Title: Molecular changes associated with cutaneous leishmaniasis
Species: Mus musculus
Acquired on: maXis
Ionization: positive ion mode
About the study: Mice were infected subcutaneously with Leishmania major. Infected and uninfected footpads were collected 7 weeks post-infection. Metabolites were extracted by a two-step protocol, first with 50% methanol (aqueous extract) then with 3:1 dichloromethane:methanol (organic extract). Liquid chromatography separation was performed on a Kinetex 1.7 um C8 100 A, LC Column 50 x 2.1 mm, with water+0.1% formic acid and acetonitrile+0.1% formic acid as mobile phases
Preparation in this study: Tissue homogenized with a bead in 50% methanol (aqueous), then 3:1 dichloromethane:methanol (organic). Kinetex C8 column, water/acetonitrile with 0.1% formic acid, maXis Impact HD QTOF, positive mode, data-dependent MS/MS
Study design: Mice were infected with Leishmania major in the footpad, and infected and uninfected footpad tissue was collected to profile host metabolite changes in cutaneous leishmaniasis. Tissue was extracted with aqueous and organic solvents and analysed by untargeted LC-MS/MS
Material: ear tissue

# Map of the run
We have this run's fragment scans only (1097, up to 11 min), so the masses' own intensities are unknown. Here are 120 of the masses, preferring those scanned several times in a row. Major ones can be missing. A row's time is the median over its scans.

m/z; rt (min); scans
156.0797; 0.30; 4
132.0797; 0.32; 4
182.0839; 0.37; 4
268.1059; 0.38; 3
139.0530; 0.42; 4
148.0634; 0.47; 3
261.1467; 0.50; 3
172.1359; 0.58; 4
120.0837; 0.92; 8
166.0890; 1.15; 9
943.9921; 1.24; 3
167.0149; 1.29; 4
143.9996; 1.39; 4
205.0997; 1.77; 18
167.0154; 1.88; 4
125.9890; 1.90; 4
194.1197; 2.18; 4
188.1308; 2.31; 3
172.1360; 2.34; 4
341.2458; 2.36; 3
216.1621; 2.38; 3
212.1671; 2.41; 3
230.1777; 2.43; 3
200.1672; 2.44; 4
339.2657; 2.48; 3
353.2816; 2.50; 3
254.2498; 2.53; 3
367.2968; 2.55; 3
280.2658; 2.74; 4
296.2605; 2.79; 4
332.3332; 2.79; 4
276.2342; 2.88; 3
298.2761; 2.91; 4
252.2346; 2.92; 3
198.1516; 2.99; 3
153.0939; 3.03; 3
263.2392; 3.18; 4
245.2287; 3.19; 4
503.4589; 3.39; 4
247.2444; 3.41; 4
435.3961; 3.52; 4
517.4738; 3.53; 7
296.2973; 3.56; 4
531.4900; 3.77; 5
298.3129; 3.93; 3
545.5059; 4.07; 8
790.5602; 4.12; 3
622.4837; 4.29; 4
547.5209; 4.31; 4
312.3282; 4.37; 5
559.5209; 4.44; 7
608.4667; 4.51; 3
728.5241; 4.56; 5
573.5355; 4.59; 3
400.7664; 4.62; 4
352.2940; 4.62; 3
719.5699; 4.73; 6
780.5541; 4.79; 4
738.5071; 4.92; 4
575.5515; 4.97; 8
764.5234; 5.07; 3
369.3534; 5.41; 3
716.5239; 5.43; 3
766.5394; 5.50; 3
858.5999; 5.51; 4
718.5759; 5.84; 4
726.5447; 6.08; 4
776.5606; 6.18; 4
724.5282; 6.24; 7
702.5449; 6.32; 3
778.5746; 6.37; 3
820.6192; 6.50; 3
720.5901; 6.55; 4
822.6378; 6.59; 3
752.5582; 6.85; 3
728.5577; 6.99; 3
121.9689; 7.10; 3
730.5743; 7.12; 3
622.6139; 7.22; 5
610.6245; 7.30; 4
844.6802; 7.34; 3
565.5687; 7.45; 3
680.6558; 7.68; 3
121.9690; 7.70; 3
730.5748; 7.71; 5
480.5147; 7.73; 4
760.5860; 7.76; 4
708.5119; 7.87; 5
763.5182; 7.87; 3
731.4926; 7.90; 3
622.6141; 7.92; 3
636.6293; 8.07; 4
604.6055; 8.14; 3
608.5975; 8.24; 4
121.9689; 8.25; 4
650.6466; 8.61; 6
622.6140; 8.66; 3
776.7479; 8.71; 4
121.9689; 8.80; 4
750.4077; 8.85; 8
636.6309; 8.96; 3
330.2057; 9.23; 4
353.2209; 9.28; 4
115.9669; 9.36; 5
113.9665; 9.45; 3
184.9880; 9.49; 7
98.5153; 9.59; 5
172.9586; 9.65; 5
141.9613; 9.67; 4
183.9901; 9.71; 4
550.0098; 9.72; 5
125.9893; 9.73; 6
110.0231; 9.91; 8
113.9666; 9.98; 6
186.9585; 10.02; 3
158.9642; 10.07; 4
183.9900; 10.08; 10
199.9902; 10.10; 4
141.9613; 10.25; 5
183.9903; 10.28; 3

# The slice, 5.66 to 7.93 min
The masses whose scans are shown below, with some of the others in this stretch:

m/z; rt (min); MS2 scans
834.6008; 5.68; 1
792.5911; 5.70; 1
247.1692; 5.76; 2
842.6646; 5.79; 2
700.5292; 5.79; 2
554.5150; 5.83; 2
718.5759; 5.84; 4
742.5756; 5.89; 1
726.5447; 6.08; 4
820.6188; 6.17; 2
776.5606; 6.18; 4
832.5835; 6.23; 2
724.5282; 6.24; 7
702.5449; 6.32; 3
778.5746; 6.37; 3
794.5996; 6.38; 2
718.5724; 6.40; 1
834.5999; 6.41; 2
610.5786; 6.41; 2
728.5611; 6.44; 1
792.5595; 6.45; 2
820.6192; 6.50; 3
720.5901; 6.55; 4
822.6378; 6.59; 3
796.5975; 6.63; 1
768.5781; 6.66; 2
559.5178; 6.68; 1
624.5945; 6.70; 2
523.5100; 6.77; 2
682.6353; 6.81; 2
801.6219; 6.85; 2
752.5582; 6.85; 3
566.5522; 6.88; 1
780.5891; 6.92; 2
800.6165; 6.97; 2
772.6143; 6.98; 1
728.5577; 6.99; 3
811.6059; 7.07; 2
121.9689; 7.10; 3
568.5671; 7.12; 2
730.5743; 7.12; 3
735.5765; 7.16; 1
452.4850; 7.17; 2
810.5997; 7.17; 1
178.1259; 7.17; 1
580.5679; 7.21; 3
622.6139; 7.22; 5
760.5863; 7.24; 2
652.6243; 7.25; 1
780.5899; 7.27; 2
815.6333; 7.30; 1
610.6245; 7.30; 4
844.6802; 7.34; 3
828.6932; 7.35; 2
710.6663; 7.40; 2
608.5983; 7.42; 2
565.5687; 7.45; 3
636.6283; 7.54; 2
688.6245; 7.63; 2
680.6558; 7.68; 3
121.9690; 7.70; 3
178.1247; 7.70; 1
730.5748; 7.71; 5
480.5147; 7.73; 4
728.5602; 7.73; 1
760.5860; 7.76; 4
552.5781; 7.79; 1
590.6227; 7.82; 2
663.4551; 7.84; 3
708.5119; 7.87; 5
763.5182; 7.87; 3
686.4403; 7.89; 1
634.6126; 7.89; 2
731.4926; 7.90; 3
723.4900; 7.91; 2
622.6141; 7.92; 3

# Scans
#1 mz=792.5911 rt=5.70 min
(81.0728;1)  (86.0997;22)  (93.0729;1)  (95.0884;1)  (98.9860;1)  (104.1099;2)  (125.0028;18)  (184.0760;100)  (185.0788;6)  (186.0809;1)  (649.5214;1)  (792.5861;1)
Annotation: Likely the lipid PC O-38:6 (C46H82NO7P, [M+H]+).
Peak assignments: 184.0760 C12H10NO+; 792.5861 precursor

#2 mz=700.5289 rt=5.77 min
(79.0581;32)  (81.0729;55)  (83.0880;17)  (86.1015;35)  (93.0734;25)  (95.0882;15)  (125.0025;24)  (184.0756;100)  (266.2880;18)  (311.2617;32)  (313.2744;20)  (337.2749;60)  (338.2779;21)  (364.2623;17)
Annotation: The ion is C39H75NO7P+.

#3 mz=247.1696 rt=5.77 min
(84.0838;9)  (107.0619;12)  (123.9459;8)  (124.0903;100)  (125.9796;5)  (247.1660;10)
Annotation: Best ion formula, uncertain: C16H23O2+. Some main peaks are unassigned, so the spectrum may be mixed.

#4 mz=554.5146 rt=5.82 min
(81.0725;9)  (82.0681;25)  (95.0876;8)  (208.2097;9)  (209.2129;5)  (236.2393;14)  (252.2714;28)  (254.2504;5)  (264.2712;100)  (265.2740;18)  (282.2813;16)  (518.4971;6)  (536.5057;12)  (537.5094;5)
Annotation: The ion is C34H68NO4+.

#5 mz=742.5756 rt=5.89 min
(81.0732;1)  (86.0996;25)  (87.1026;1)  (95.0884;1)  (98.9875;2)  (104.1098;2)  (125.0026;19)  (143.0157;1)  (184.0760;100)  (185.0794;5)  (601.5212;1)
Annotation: Likely the lipid PC O-34:3 (C42H80NO7P, [M+H]+).
Peak assignments: 184.0760 C12H10NO+

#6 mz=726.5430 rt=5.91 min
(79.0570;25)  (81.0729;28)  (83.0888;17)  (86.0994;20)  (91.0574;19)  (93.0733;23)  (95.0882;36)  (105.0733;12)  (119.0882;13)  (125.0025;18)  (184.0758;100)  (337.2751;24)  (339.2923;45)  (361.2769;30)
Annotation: Best ion formula, uncertain: C41H77NO7P+.

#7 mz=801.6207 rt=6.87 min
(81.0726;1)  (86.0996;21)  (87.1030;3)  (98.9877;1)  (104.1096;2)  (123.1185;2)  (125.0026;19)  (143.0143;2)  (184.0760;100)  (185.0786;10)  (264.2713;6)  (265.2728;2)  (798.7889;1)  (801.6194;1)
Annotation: Best ion formula, uncertain: C45H87NO8P+.

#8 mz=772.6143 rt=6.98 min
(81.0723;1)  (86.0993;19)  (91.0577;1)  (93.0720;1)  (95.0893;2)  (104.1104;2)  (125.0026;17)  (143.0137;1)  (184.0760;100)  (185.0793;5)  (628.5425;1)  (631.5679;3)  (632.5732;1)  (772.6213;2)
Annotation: [M+H]+ of PC O-36:2, C44H86NO7P.
Peak assignments: 184.0760 C12H10NO+; 772.6213 precursor

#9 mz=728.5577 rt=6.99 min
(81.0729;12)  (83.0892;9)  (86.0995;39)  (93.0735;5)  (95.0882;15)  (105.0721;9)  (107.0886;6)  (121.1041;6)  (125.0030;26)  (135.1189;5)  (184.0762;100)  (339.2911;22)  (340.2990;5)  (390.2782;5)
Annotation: Best ion formula, uncertain: C41H79NO7P+. This scan alone may not settle the call.
Peak assignments: 184.0762 C12H10NO+; 339.2911 C21H39O3+; 340.2990 C24H38N+

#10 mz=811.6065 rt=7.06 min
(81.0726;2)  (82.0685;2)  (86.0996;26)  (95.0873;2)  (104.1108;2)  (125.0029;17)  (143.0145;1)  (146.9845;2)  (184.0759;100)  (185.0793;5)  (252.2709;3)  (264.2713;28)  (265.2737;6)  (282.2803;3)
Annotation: A weak lead: PC 38:4, C46H84NO8P, [M+H]+. What was isolated is the M+1 isotope of that ion.

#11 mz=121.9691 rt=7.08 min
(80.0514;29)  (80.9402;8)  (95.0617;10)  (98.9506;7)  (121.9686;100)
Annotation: Reads as iron adduct ion (FeC4H4N+). This scan alone may not settle the call.

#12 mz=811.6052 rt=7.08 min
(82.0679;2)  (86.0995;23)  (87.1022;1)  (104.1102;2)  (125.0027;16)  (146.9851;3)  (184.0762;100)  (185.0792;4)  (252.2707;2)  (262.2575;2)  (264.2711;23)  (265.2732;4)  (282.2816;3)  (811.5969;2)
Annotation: A weak lead: PC 38:4, C46H84NO8P, [M+H]+. What was isolated is the M+1 isotope of that ion.

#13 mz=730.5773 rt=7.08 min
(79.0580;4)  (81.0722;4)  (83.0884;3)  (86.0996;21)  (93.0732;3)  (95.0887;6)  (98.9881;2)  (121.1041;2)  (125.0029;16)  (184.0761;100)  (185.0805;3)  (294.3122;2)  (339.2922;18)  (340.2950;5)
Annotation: The ion is C41H81NO7P+. This scan alone may not settle the call.
Peak assignments: 184.0761 C12H10NO+

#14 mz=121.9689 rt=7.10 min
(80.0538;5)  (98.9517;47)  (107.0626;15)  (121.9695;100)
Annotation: Reads as iron adduct ion (FeC4H4N+). This scan alone may not settle the call.

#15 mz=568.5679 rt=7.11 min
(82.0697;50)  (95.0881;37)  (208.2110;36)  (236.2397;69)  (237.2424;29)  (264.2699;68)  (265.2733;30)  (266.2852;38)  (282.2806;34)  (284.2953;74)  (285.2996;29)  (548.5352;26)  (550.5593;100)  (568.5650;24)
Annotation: The ion is C36H74NO3+. This scan alone may not settle the call.

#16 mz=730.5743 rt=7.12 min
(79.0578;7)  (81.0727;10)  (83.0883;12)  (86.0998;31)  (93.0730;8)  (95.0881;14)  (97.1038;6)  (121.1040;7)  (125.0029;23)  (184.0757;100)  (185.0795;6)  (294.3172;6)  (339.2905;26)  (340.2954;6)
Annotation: C41H81NO7P+; most likely C41H80NO7P as [M+H]+. No structure assigned. Class: Glycerophospholipids. This scan alone may not settle the call.
Peak assignments: 184.0757 C12H10NO+; 294.3172 C20H40N+; 339.2905 C21H39O3+

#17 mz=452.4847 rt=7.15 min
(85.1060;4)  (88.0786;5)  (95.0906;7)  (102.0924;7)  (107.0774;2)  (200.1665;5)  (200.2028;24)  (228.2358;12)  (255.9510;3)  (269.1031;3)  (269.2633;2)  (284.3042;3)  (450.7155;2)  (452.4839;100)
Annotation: C30H62NO+; most likely C30H61NO as [M+H]+. No structure assigned.

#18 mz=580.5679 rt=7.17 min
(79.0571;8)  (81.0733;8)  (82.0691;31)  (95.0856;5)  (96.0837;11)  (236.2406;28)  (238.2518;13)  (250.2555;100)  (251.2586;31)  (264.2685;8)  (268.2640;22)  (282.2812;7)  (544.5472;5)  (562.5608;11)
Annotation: Mass differences fit H2O to 562.5608. Fragments with one fitting formula: 95.0856 C7H11+.

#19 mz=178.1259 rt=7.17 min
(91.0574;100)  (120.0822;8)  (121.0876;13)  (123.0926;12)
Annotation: Best ion formula, uncertain: C8H20NOS+.
Peak assignments: 91.0574 C4H11S+ (loss of C4H9NO)

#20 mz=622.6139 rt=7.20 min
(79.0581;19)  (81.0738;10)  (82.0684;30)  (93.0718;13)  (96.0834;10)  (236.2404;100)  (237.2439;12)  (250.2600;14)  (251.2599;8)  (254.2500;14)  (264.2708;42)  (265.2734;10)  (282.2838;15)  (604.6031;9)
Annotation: Unassigned.

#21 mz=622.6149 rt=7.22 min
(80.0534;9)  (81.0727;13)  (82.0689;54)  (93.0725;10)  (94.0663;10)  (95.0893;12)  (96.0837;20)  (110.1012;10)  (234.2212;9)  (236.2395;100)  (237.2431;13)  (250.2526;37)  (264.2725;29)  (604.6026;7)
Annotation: A weak lead: Cer 40:1;O2, C40H79NO3, [M+H]+.

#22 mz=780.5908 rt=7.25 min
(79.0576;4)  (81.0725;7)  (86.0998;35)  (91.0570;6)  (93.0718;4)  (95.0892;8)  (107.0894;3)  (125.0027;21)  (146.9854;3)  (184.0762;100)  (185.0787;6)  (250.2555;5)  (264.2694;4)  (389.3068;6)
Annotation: Best ion formula, uncertain: C45H83NO7P+. Class: Glycerophospholipids.
Peak assignments: 184.0762 C12H10NO+; 389.3068 C25H41O3+

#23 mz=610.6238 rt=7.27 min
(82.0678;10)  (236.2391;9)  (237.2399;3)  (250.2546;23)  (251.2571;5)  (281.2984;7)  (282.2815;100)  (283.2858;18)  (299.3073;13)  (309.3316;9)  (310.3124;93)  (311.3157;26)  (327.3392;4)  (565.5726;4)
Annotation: Best ion formula, uncertain: C38H80N3O2+. This ion alone may not settle the call.
Peak assignments: 236.2391 C16H30N+; 250.2546 C17H32N+; 282.2815 C18H36NO+; 299.3073 C18H39N2O+; 310.3124 C20H40NO+

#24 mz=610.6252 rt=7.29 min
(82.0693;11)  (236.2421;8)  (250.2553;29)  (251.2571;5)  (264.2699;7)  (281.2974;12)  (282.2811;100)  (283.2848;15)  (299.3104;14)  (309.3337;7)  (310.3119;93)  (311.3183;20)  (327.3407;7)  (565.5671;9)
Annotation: Best ion formula, uncertain: C38H80N3O2+. This ion alone may not settle the call.
Peak assignments: 250.2553 C17H32N+; 264.2699 C18H34N+; 281.2974 C18H37N2+; 282.2811 C18H36NO+; 310.3119 C20H40NO+; 565.5671 C36H73N2O2+ (loss of C2H7N)

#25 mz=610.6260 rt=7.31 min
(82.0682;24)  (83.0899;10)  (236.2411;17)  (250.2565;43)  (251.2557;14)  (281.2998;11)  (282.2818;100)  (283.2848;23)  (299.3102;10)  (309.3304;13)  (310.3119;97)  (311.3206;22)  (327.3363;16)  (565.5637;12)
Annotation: Best ion formula, uncertain: C38H80N3O2+. This ion alone may not settle the call.
Peak assignments: 282.2818 C18H36NO+; 310.3119 C20H40NO+; 327.3363 C20H43N2O+; 565.5637 C36H73N2O2+ (loss of C2H7N)

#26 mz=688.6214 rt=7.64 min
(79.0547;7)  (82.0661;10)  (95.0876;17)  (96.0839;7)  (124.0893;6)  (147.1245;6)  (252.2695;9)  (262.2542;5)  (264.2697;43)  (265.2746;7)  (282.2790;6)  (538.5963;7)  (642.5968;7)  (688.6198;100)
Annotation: A weak lead: Cer 42:1;O3, C42H83NO4, [M+Na]+.
Peak assignments: 79.0547 C6H7+; 82.0661 C5H8N+; 252.2695 C17H34N+; 262.2542 C18H32N+; 264.2697 C18H34N+; 282.2790 C18H36NO+; 538.5963 C36H76NO+ (loss of C6H7NaO3); 688.6198 precursor

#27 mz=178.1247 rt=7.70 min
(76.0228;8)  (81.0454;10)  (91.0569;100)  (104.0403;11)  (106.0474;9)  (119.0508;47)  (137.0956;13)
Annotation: Mass differences fit C3H9N to 119.0508.

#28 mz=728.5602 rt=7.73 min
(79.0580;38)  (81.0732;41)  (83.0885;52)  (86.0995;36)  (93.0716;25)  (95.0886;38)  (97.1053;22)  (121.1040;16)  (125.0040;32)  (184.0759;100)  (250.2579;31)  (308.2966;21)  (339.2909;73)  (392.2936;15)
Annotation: Best ion formula, uncertain: C41H79NO7P+. This spectrum alone may not be enough to confirm it. Some main peaks are unassigned, so the spectrum may be mixed.

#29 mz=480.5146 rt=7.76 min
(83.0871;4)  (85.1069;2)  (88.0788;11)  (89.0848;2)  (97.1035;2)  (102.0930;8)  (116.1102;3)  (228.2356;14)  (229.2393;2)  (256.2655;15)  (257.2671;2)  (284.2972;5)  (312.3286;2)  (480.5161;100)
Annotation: Best ion formula, uncertain: C32H66NO+. This scan alone may not settle the call.

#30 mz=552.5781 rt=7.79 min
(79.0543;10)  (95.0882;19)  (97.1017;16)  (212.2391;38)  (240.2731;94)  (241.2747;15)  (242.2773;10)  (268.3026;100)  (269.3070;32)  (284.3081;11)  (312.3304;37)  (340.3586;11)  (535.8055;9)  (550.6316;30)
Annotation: Fragments with one fitting formula: 97.1017 C7H13+, 79.0543 C6H7+.

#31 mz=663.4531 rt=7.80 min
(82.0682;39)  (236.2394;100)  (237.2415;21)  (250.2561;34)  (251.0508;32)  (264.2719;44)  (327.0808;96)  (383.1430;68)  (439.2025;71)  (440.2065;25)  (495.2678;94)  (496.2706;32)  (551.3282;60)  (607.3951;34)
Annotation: C42H64O4P+; most likely C42H63O4P as [M+H]+. No structure assigned.

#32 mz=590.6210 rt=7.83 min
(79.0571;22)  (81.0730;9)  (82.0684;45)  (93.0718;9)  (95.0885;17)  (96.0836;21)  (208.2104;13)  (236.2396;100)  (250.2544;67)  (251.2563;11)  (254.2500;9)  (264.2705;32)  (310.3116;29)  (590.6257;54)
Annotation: Best ion formula, uncertain: C40H80NO+.

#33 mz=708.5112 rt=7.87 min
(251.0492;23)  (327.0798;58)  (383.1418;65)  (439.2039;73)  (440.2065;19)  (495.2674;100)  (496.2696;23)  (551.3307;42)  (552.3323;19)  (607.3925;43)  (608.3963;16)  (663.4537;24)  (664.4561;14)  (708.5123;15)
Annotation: Mass differences fit C2H7N to 663.4537. Candidate ion formulas, none certain: C37H76NO7P2+, score 0.15.

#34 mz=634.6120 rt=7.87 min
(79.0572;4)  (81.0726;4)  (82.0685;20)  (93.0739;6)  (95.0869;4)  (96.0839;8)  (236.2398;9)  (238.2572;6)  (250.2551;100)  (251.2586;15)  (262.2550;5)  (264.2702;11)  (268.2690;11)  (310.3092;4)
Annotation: C41H80NO3+; most likely C41H79NO3 as [M+H]+. No structure assigned.
Peak assignments: 95.0869 C7H11+; 250.2551 C17H32N+; 262.2550 C18H32N+; 264.2702 C18H34N+; 310.3092 C20H40NO+

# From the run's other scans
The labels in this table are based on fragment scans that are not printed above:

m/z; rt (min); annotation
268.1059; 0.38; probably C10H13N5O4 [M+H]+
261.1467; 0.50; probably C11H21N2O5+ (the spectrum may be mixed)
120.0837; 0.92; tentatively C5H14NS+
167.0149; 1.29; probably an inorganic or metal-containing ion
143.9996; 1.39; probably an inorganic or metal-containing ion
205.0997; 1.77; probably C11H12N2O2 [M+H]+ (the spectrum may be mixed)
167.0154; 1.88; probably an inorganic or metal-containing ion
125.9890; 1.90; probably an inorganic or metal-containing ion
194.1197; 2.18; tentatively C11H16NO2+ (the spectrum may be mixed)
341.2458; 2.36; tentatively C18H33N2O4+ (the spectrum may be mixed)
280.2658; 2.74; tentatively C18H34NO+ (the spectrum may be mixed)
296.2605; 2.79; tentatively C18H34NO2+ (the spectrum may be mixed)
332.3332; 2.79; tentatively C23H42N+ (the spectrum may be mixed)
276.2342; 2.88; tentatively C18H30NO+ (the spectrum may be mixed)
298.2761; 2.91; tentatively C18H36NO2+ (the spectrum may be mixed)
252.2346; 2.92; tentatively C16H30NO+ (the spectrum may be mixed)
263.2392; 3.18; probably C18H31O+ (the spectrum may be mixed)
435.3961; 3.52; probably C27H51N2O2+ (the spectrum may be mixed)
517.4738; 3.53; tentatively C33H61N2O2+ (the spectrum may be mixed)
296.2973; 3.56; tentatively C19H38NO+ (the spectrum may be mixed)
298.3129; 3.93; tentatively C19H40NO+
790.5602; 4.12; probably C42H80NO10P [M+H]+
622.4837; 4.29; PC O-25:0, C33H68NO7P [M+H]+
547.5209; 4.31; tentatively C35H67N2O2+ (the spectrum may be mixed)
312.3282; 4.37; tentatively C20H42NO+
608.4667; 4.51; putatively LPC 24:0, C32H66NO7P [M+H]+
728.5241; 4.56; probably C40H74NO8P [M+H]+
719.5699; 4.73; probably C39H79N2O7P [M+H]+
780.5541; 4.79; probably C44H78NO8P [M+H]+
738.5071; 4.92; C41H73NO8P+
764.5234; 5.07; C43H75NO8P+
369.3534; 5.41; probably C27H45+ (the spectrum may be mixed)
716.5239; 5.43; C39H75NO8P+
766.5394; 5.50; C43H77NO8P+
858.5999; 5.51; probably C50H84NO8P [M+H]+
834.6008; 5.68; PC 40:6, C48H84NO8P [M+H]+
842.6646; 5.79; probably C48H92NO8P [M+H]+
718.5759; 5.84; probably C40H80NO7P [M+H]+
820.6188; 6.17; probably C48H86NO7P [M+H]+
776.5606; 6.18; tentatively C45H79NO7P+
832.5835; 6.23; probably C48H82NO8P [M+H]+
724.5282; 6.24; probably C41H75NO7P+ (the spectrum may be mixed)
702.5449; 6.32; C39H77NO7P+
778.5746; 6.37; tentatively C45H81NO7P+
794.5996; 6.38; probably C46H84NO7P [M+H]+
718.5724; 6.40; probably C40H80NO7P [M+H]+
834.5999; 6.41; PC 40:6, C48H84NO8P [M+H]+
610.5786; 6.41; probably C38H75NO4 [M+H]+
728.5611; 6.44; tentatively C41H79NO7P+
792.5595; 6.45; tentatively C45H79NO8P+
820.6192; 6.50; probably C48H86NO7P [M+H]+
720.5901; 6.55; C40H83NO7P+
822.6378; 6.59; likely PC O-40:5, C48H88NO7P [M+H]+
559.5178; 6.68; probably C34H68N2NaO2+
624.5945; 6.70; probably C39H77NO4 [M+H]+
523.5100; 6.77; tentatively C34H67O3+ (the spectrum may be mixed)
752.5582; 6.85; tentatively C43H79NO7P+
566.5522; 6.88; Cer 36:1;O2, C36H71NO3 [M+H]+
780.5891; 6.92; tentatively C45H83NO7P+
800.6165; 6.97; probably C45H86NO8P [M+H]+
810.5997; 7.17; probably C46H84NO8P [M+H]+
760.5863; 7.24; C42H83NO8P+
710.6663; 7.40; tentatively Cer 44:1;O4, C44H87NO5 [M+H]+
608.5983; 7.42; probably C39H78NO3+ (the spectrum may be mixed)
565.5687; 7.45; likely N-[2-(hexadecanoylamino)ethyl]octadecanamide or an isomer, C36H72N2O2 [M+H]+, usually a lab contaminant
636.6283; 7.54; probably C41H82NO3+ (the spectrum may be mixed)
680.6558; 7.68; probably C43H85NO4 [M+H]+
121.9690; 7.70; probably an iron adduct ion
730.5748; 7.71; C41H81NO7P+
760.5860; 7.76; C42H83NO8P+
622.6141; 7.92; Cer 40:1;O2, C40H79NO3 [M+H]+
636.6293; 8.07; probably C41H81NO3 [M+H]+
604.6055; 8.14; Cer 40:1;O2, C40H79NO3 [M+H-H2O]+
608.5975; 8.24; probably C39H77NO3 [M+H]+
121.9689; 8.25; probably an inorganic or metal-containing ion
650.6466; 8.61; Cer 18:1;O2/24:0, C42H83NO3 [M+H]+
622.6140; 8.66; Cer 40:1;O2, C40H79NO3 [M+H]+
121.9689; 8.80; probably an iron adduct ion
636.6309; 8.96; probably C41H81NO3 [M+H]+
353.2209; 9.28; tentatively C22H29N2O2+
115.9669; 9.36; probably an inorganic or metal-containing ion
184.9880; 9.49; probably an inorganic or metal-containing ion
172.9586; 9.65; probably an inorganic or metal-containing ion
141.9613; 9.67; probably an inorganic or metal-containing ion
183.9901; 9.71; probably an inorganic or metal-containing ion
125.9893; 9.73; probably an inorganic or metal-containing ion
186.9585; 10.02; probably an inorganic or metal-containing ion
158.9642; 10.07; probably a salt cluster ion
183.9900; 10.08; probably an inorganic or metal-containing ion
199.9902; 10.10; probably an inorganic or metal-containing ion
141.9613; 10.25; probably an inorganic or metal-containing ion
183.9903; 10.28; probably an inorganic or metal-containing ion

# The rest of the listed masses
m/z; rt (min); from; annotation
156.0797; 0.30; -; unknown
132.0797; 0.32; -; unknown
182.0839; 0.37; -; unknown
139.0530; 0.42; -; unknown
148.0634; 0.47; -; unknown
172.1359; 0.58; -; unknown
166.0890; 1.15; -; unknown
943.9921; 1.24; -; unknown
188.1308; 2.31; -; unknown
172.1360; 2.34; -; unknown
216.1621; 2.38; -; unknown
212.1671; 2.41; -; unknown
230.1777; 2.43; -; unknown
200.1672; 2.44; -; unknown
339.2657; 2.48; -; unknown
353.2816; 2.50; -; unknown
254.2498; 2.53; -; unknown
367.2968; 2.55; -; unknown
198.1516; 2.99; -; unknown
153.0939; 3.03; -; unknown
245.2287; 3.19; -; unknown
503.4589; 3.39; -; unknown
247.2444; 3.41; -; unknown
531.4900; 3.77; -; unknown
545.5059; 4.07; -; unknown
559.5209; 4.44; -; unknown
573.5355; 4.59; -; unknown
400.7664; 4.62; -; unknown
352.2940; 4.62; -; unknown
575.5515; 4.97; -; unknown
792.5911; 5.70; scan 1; likely PC O-38:6, C46H82NO7P [M+H]+
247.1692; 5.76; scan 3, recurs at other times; tentatively C16H23O2+ (the spectrum may be mixed) (perhaps background, or a peak's tail)
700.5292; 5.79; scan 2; probably C39H75NO7P+
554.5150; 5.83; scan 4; probably C34H68NO4+
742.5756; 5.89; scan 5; likely PC O-34:3, C42H80NO7P [M+H]+
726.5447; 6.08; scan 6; tentatively C41H77NO7P+
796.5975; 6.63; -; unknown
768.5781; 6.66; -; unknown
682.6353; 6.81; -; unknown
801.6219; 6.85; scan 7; perhaps an isotope peak of C45H87NO8P+
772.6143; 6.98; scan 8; PC O-36:2, C44H86NO7P [M+H]+
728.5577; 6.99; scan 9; tentatively C41H79NO7P+
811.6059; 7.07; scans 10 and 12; perhaps an isotope peak of C46H85NO8P+
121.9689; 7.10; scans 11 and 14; probably an iron adduct ion
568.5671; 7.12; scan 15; probably C36H74NO3+
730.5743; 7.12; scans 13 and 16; probably C41H80NO7P [M+H]+
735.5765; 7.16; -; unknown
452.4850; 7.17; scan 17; probably C30H61NO [M+H]+
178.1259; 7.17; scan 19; tentatively C8H20NOS+
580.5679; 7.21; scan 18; unknown
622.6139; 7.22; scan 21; tentatively Cer 40:1;O2, C40H79NO3 [M+H]+
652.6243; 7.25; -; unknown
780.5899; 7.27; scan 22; tentatively C45H83NO7P+
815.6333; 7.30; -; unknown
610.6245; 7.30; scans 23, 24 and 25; tentatively C38H80N3O2+
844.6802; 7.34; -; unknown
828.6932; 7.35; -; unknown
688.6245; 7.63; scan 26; tentatively Cer 42:1;O3, C42H83NO4 [M+Na]+
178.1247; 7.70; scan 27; unknown
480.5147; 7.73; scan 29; tentatively C32H66NO+
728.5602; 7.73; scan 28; tentatively C41H79NO7P+ (the spectrum may be mixed)
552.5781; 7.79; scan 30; unknown
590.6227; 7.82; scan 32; tentatively C40H80NO+
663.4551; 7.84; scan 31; probably C42H63O4P [M+H]+
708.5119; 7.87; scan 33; unknown
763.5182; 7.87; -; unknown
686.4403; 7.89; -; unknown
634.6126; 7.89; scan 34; probably C41H79NO3 [M+H]+
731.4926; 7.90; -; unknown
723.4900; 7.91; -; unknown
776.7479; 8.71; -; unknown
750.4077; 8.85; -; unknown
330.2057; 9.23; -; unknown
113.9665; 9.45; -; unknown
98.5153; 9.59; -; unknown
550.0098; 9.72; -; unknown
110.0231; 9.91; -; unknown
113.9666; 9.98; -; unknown